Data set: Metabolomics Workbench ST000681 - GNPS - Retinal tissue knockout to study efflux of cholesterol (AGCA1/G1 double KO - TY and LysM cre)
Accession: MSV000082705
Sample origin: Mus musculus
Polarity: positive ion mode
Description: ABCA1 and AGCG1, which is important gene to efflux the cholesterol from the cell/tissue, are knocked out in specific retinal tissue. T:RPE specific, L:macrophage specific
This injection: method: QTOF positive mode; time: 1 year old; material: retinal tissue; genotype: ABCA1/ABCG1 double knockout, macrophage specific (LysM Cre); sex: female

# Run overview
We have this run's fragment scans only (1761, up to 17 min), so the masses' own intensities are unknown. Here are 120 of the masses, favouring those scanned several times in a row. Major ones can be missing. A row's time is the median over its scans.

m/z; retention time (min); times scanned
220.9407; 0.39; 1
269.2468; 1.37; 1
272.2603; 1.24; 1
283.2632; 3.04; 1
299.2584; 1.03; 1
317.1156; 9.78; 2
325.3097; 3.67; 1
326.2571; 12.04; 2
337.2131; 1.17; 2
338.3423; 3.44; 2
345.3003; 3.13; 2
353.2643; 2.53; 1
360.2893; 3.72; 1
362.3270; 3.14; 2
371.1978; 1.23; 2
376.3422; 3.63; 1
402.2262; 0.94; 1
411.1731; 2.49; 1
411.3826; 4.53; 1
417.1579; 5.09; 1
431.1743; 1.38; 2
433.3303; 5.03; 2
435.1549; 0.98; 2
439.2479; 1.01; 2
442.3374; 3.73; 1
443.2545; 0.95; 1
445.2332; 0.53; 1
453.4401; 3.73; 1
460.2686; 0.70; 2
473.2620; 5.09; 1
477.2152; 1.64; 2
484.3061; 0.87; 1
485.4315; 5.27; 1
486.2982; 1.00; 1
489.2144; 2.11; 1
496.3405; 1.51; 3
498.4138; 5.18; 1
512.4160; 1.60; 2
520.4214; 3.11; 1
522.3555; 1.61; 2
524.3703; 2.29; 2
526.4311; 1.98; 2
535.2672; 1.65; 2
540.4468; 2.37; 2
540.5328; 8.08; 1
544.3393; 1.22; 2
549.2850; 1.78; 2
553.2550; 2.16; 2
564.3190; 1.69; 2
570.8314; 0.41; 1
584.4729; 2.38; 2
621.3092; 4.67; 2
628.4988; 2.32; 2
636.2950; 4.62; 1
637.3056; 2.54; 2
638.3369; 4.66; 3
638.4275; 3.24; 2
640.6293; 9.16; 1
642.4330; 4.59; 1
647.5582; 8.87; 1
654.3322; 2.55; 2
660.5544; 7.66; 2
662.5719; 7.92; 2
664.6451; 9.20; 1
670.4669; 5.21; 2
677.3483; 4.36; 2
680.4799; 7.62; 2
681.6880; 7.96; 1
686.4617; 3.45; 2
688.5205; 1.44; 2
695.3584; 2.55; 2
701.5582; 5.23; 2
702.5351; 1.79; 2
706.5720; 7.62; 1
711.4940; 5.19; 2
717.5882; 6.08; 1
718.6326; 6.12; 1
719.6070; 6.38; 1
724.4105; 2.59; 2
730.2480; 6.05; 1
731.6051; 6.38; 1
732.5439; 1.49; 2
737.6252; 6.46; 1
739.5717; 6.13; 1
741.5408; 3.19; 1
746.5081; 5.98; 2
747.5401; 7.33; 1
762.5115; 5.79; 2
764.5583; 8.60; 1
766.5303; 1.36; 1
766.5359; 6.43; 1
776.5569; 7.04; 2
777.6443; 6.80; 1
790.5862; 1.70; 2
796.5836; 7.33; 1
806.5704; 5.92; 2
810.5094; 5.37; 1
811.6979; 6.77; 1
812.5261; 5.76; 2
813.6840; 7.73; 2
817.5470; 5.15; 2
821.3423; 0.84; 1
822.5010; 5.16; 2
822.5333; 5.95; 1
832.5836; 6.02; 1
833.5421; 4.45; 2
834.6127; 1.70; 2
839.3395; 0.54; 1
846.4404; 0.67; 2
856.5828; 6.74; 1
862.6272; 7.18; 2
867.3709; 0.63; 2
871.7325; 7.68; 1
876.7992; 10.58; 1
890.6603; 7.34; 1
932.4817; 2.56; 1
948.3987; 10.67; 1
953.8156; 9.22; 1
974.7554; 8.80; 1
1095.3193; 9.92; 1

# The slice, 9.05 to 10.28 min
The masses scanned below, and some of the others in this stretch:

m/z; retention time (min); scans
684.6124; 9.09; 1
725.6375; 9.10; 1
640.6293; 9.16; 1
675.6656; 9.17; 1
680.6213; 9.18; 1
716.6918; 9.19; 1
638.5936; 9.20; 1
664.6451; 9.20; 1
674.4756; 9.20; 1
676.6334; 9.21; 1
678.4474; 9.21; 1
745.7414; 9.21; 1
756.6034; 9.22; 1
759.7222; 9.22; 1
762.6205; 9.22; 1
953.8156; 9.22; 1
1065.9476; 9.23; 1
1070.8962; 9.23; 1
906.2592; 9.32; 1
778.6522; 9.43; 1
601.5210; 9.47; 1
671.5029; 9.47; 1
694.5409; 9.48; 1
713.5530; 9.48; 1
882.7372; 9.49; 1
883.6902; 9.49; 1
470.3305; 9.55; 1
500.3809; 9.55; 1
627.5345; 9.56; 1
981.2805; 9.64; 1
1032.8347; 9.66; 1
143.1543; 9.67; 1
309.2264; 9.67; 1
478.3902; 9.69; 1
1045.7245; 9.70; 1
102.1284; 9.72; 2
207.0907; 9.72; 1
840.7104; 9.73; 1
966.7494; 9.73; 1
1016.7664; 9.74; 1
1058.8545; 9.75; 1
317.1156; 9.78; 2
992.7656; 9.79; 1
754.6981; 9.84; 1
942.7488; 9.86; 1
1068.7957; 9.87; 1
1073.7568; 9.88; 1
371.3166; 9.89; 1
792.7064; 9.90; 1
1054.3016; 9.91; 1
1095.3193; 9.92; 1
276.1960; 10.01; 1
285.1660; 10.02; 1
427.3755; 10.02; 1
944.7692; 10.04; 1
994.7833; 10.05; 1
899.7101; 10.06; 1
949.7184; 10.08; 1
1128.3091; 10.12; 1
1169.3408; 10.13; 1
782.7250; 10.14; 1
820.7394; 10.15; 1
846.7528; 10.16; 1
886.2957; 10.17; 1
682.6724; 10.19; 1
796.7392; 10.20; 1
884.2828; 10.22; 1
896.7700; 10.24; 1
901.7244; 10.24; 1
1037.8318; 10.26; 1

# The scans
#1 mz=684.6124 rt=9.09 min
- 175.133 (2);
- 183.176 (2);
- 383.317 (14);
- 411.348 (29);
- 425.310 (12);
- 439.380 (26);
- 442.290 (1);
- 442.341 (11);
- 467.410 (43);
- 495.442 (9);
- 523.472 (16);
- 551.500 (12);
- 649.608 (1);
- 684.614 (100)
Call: Level 3: TG 38:0 | C41H78O6 | [M+NH4]+.
Peaks: 383.317 C23H43O4+; 411.348 C25H47O4+; 439.380 C27H51O4+; 467.410 C29H55O4+; 495.442 C31H59O4+; 523.472 C33H63O4+; 684.614 C41H82NO6+ (precursor)

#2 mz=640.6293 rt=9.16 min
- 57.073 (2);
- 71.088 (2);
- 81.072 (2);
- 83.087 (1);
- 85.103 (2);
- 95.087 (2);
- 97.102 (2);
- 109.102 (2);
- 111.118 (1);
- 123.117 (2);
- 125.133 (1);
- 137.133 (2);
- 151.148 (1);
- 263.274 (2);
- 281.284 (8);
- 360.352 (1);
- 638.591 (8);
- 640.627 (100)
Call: Low-mass fragments fit 151.148 C11H19+, 137.133 C10H17+, 125.133 C9H17+, 123.117 C9H15+, 111.118 C8H15+, 109.102 C8H13+, 97.102 C7H13+, 95.087 C7H11+.

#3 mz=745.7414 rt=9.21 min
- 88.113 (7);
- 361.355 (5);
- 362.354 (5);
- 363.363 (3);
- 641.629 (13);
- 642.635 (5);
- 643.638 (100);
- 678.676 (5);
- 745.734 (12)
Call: Tentative formulas, best first: C50H97O3+ 0.76. If right, neutral C50H96O3, [M+H]+.

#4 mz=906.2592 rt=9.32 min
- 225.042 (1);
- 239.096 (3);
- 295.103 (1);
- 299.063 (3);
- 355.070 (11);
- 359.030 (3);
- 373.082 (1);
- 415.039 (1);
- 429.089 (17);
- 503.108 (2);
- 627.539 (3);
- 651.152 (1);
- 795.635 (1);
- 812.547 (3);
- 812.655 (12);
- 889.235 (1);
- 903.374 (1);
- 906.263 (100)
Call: Likely siloxane background ion. A better scan would help confirm this.

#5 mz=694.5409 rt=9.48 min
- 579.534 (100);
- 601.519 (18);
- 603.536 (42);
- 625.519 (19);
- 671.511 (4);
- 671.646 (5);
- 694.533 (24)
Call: Ion formula probably C37H77NO8P+. A better scan would help confirm this.

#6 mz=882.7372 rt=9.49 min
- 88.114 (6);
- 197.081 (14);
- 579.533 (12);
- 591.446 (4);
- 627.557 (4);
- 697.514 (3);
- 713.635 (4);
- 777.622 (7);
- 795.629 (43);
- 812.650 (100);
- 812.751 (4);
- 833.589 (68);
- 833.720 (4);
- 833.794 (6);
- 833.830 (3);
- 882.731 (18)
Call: Composition C59H96NO4+; not identified further. A better scan would help confirm this.

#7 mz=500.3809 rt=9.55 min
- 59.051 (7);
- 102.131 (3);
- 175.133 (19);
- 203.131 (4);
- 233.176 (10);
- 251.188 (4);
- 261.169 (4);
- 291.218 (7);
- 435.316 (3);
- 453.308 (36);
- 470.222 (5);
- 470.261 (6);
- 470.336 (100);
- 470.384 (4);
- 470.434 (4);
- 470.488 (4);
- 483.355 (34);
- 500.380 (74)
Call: Precursor loses NH3 to 483.355.

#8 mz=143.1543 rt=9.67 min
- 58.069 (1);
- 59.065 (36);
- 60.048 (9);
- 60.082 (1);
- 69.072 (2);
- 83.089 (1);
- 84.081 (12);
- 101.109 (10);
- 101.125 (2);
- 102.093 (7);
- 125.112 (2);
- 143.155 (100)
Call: Ion formula probably C8H19N2+. This ion alone may not settle the call.

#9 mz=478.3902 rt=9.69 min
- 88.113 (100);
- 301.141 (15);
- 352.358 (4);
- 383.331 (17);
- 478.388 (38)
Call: Ion formula probably C29H52NO4+. A better scan would help confirm this.

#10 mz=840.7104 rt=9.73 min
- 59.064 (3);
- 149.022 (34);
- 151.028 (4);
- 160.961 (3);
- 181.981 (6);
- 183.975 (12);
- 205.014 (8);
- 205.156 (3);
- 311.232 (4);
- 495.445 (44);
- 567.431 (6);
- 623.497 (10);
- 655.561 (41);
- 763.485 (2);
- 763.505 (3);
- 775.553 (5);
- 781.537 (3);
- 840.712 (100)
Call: Ion formula probably C53H94NO6+. A better scan would help confirm this.

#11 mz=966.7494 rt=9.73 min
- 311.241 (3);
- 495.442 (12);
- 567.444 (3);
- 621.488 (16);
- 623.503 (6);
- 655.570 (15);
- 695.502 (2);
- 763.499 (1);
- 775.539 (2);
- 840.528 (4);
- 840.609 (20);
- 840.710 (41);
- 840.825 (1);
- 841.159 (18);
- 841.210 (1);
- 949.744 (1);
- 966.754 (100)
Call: Ion formula probably C63H100NO6+.
Peaks: 495.442 C31H59O4+; 567.444 C37H59O4+; 621.488 C41H65O4+; 623.503 C41H67O4+; 655.570 C43H75O4+; 695.502 C47H67O4+; 840.710 C53H94NO6+; 966.754 C63H100NO6+ (precursor)

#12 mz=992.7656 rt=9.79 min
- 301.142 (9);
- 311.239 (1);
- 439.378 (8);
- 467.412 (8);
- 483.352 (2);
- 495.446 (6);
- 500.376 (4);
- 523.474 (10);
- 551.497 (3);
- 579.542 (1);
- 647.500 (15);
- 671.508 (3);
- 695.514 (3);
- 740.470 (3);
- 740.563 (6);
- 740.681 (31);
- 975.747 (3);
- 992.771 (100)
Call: Composition C65H102NO6+; not identified further. Likely class: Glycerolipids.
Peaks: 301.142 C18H21O4+; 439.378 C27H51O4+; 467.412 C29H55O4+; 495.446 C34H57NO+•; 500.376 C31H50NO4+; 647.500 C43H67O4+; 740.563 C49H74NO4+; 740.681 C45H90NO6+; 975.747 C65H99O6+ (loss of NH3); 992.771 C65H102NO6+ (precursor)

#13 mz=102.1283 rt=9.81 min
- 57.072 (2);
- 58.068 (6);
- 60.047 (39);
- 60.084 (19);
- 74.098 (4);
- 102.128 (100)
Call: Ion formula probably C6H16N+.

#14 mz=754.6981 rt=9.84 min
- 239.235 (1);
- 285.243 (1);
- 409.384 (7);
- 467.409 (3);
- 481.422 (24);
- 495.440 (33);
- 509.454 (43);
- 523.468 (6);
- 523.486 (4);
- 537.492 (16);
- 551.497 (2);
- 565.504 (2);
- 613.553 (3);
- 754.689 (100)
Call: Ion formula probably C46H92NO6+.
Peaks: 409.384 C30H49+; 467.409 C29H55O4+; 495.440 C31H59O4+; 509.454 C32H61O4+; 537.492 C34H65O4+; 754.689 C46H92NO6+ (precursor)

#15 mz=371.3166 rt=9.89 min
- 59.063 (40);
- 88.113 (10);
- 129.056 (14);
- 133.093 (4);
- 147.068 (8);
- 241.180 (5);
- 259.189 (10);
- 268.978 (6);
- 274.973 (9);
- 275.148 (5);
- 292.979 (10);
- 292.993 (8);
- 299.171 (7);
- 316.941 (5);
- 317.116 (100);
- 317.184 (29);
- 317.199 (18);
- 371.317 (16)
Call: Ion formula probably C22H43O4+. This spectrum alone may not be enough to confirm it. Much of the strong signal is not assigned to this ion.

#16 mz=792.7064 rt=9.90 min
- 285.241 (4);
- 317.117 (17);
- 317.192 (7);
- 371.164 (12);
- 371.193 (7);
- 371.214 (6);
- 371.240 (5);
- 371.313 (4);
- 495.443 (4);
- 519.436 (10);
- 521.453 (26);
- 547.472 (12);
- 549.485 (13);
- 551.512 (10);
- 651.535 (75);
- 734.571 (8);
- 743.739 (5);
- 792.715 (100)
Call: Lipid: TG 46:2 (C49H90O6, [M+NH4]+). Only the total of carbons and double bonds is known.
Peaks: 495.443 C31H59O4+; 547.472 C35H63O4+; 549.485 C35H65O4+; 792.715 C49H94NO6+ (precursor)

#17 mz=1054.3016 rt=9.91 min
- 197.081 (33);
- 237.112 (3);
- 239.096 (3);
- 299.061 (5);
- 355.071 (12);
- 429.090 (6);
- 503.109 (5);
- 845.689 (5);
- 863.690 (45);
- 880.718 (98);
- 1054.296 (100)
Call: Likely siloxane background ion. A better scan would help confirm this.

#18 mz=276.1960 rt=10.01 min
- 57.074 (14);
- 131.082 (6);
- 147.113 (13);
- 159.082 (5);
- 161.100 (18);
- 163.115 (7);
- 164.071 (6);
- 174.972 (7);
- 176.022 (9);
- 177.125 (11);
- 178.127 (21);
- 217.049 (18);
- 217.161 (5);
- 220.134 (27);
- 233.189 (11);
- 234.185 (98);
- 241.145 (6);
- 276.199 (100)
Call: Tentative formulas, best first: C17H26NO2+ 0.57. If right, neutral C17H25NO2, [M+H]+. Under C17H26NO2+: fragments: 234.185 C15H24NO+, 233.189 C16H25O+, 220.134 C13H18NO2+, 217.161 C15H21O+, 164.071 C9H10NO2+. Precursor loses C2H2O to 234.185, C4H8 to 220.134.

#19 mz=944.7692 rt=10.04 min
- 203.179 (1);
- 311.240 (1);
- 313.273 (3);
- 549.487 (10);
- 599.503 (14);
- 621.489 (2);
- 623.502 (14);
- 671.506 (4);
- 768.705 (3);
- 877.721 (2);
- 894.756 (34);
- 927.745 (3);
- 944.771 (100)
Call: Composition C61H102NO6+; not identified further. Likely class: Glycerolipids.
Peaks: 313.273 C19H37O3+; 549.487 C35H65O4+; 599.503 C39H67O4+; 621.489 C41H65O4+; 623.502 C41H67O4+; 671.506 C45H67O4+; 894.756 C57H100NO6+ (loss of C4H2); 927.745 C61H99O6+ (loss of NH3); 944.771 C61H102NO6+ (precursor)

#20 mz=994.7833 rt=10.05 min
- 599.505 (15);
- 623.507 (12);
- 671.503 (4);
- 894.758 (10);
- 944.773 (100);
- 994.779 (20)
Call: Ion formula probably C65H104NO6+.
Peaks: 599.505 C39H67O4+; 671.503 C45H67O4+; 894.758 C57H100NO6+; 944.773 C61H102NO6+ (loss of C4H2); 994.779 C65H104NO6+ (precursor)

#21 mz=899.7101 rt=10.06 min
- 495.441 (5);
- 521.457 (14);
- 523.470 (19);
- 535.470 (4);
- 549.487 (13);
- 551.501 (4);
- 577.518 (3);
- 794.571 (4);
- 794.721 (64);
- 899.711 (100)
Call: Ion formula probably C57H96NaO6+.
Peaks: 794.721 C53H94O4+•; 899.711 C57H96NaO6+ (precursor)

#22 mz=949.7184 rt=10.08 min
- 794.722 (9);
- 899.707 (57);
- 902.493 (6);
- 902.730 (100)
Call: Ion formula probably C61H98NaO6+. This ion alone may not settle the call.

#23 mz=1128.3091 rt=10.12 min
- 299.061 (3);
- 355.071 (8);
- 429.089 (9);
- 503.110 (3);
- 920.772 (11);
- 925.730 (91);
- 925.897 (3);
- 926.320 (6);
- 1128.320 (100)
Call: Likely siloxane background ion. A better scan would help confirm this.

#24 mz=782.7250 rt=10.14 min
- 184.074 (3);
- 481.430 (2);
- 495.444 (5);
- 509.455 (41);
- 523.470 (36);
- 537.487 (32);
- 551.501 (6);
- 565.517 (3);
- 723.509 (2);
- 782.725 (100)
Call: Lipid: TG 45:0 (C48H92O6, [M+NH4]+).
Peaks: 495.444 C31H59O4+; 509.455 C32H61O4+; 523.470 C33H63O4+; 537.487 C34H65O4+; 551.501 C35H67O4+; 565.517 C36H69O4+; 782.725 C48H96NO6+ (precursor)

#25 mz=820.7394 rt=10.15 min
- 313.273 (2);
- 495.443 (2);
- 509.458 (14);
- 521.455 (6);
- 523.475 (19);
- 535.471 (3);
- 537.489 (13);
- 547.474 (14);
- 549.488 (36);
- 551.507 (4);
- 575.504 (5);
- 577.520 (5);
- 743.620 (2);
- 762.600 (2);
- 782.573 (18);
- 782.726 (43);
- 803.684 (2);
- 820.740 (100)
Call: Composition C51H98NO6+; not identified further. Likely class: Glycerolipids.
Peaks: 313.273 C19H37O3+; 509.458 C32H61O4+; 521.455 C33H61O4+; 523.475 C33H63O4+; 535.471 C34H63O4+; 537.489 C34H65O4+; 547.474 C35H63O4+; 549.488 C35H65O4+; 551.507 C35H67O4+; 575.504 C37H67O4+; 577.520 C37H69O4+; 782.726 C48H96NO6+ (loss of C3H2); 820.740 C51H98NO6+ (precursor)

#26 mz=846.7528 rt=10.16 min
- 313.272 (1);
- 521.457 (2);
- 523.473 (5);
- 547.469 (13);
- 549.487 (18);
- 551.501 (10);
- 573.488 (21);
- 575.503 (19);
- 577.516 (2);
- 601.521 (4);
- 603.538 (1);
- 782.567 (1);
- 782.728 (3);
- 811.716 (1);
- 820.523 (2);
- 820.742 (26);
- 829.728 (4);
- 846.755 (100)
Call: Composition C53H100NO6+; not identified further. Likely class: Glycerolipids.
Peaks: 521.457 C33H61O4+; 523.473 C33H63O4+; 549.487 C35H65O4+; 551.501 C35H67O4+; 573.488 C37H65O4+; 575.503 C37H67O4+; 577.516 C37H69O4+; 601.521 C39H69O4+; 603.538 C39H71O4+; 782.728 C48H96NO6+ (loss of C5H4); 811.716 C53H95O5+ (loss of H2O + NH3); 820.742 C51H98NO6+ (loss of C2H2); 829.728 C53H97O6+ (loss of NH3); 846.755 C53H100NO6+ (precursor)

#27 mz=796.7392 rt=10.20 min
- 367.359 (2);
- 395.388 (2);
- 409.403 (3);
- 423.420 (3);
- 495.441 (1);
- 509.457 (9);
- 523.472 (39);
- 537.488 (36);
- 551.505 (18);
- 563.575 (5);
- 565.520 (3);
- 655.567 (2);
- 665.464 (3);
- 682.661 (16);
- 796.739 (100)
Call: [M+NH4]+ of TG 46:0, C49H94O6 (rule-based lipid annotation).
Peaks: 367.359 C24H47O2+; 395.388 C26H51O2+; 409.403 C27H53O2+; 423.420 C28H55O2+; 509.457 C32H61O4+; 523.472 C33H63O4+; 537.488 C34H65O4+; 551.505 C35H67O4+; 563.575 C38H75O2+; 565.520 C36H69O4+; 682.661 C47H86O2+•; 796.739 C49H98NO6+ (precursor)

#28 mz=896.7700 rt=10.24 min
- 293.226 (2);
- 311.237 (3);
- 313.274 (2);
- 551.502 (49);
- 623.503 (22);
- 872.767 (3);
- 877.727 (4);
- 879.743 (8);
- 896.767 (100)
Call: Level 3: TG 54:6 | C57H98O6 | [M+NH4]+. Only the total of carbons and double bonds is known.
Peaks: 311.237 C22H31O+; 313.274 C19H37O3+; 551.502 C35H67O4+; 623.503 C41H67O4+; 879.743 C57H99O6+ (loss of NH3); 896.767 C57H102NO6+ (precursor)

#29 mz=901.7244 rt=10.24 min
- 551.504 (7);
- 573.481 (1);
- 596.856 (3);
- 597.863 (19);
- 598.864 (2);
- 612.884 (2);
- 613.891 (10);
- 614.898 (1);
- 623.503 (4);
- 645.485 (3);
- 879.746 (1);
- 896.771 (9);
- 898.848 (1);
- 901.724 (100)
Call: Comes out with scan 28, and the two masses fit one molecule, C57H98O6, as [M+NH4]+ there and [M+Na]+ here. The ion is then C57H98NaO6+.

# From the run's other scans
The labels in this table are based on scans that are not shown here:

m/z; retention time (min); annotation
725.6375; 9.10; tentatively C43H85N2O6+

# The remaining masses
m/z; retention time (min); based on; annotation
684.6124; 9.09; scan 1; TG 38:0, C41H78O6 [M+NH4]+
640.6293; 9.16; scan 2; not assigned
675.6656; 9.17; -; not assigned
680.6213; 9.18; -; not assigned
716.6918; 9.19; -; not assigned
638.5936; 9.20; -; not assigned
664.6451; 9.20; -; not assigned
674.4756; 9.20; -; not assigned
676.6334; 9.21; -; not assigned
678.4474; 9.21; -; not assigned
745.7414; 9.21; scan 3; not assigned
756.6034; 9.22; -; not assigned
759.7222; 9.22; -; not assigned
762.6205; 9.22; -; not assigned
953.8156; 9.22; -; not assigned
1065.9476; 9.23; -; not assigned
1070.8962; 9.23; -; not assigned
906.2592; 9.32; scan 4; probably a siloxane background ion
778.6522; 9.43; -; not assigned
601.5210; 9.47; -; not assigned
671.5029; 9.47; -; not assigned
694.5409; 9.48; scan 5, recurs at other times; tentatively C37H77NO8P+ (perhaps background, or a peak's tail)
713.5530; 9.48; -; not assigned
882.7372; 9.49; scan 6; probably C59H96NO4+
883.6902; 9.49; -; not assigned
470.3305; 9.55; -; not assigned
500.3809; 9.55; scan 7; not assigned
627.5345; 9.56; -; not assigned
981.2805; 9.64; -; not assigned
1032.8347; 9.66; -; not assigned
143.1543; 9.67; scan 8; tentatively C8H19N2+
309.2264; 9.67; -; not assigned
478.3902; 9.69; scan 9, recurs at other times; tentatively C29H52NO4+ (perhaps background, or a peak's tail)
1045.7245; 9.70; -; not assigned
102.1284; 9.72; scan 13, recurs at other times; tentatively C6H16N+ (perhaps background, or a peak's tail)
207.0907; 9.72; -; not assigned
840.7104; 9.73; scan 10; tentatively C53H94NO6+
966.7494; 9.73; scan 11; tentatively C63H100NO6+
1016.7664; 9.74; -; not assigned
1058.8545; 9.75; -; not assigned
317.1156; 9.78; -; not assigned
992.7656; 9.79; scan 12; C65H102NO6+
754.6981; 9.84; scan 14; tentatively C46H92NO6+
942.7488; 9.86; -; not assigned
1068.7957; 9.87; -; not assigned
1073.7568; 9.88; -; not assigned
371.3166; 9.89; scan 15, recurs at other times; tentatively C22H43O4+ (the spectrum may be mixed) (perhaps background, or a peak's tail)
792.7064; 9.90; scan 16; TG 46:2, C49H90O6 [M+NH4]+
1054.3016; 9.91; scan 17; probably a siloxane background ion
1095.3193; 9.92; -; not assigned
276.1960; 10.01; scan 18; not assigned
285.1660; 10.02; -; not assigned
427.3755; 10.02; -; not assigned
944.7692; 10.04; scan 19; C61H102NO6+
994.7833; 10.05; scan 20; tentatively C65H104NO6+
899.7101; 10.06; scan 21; tentatively C57H96NaO6+
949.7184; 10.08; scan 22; tentatively C61H98NaO6+
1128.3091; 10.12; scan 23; probably a siloxane background ion
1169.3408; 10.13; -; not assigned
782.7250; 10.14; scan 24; TG 45:0, C48H92O6 [M+NH4]+
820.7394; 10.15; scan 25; C51H98NO6+
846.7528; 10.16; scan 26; C53H100NO6+
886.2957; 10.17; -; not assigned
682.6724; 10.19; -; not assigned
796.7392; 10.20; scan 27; TG 46:0, C49H94O6 [M+NH4]+
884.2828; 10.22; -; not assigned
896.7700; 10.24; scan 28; TG 54:6, C57H98O6 [M+NH4]+
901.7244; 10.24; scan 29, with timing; probably [M+Na]+ of the molecule that gives 896.7700 (TG 54:6)
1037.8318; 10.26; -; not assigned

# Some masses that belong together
- At 10.24 min, 2 masses probably come from one molecule, TG 54:6 (C57H98O6): 896.7700 [M+NH4]+ and 901.7244 [M+Na]+.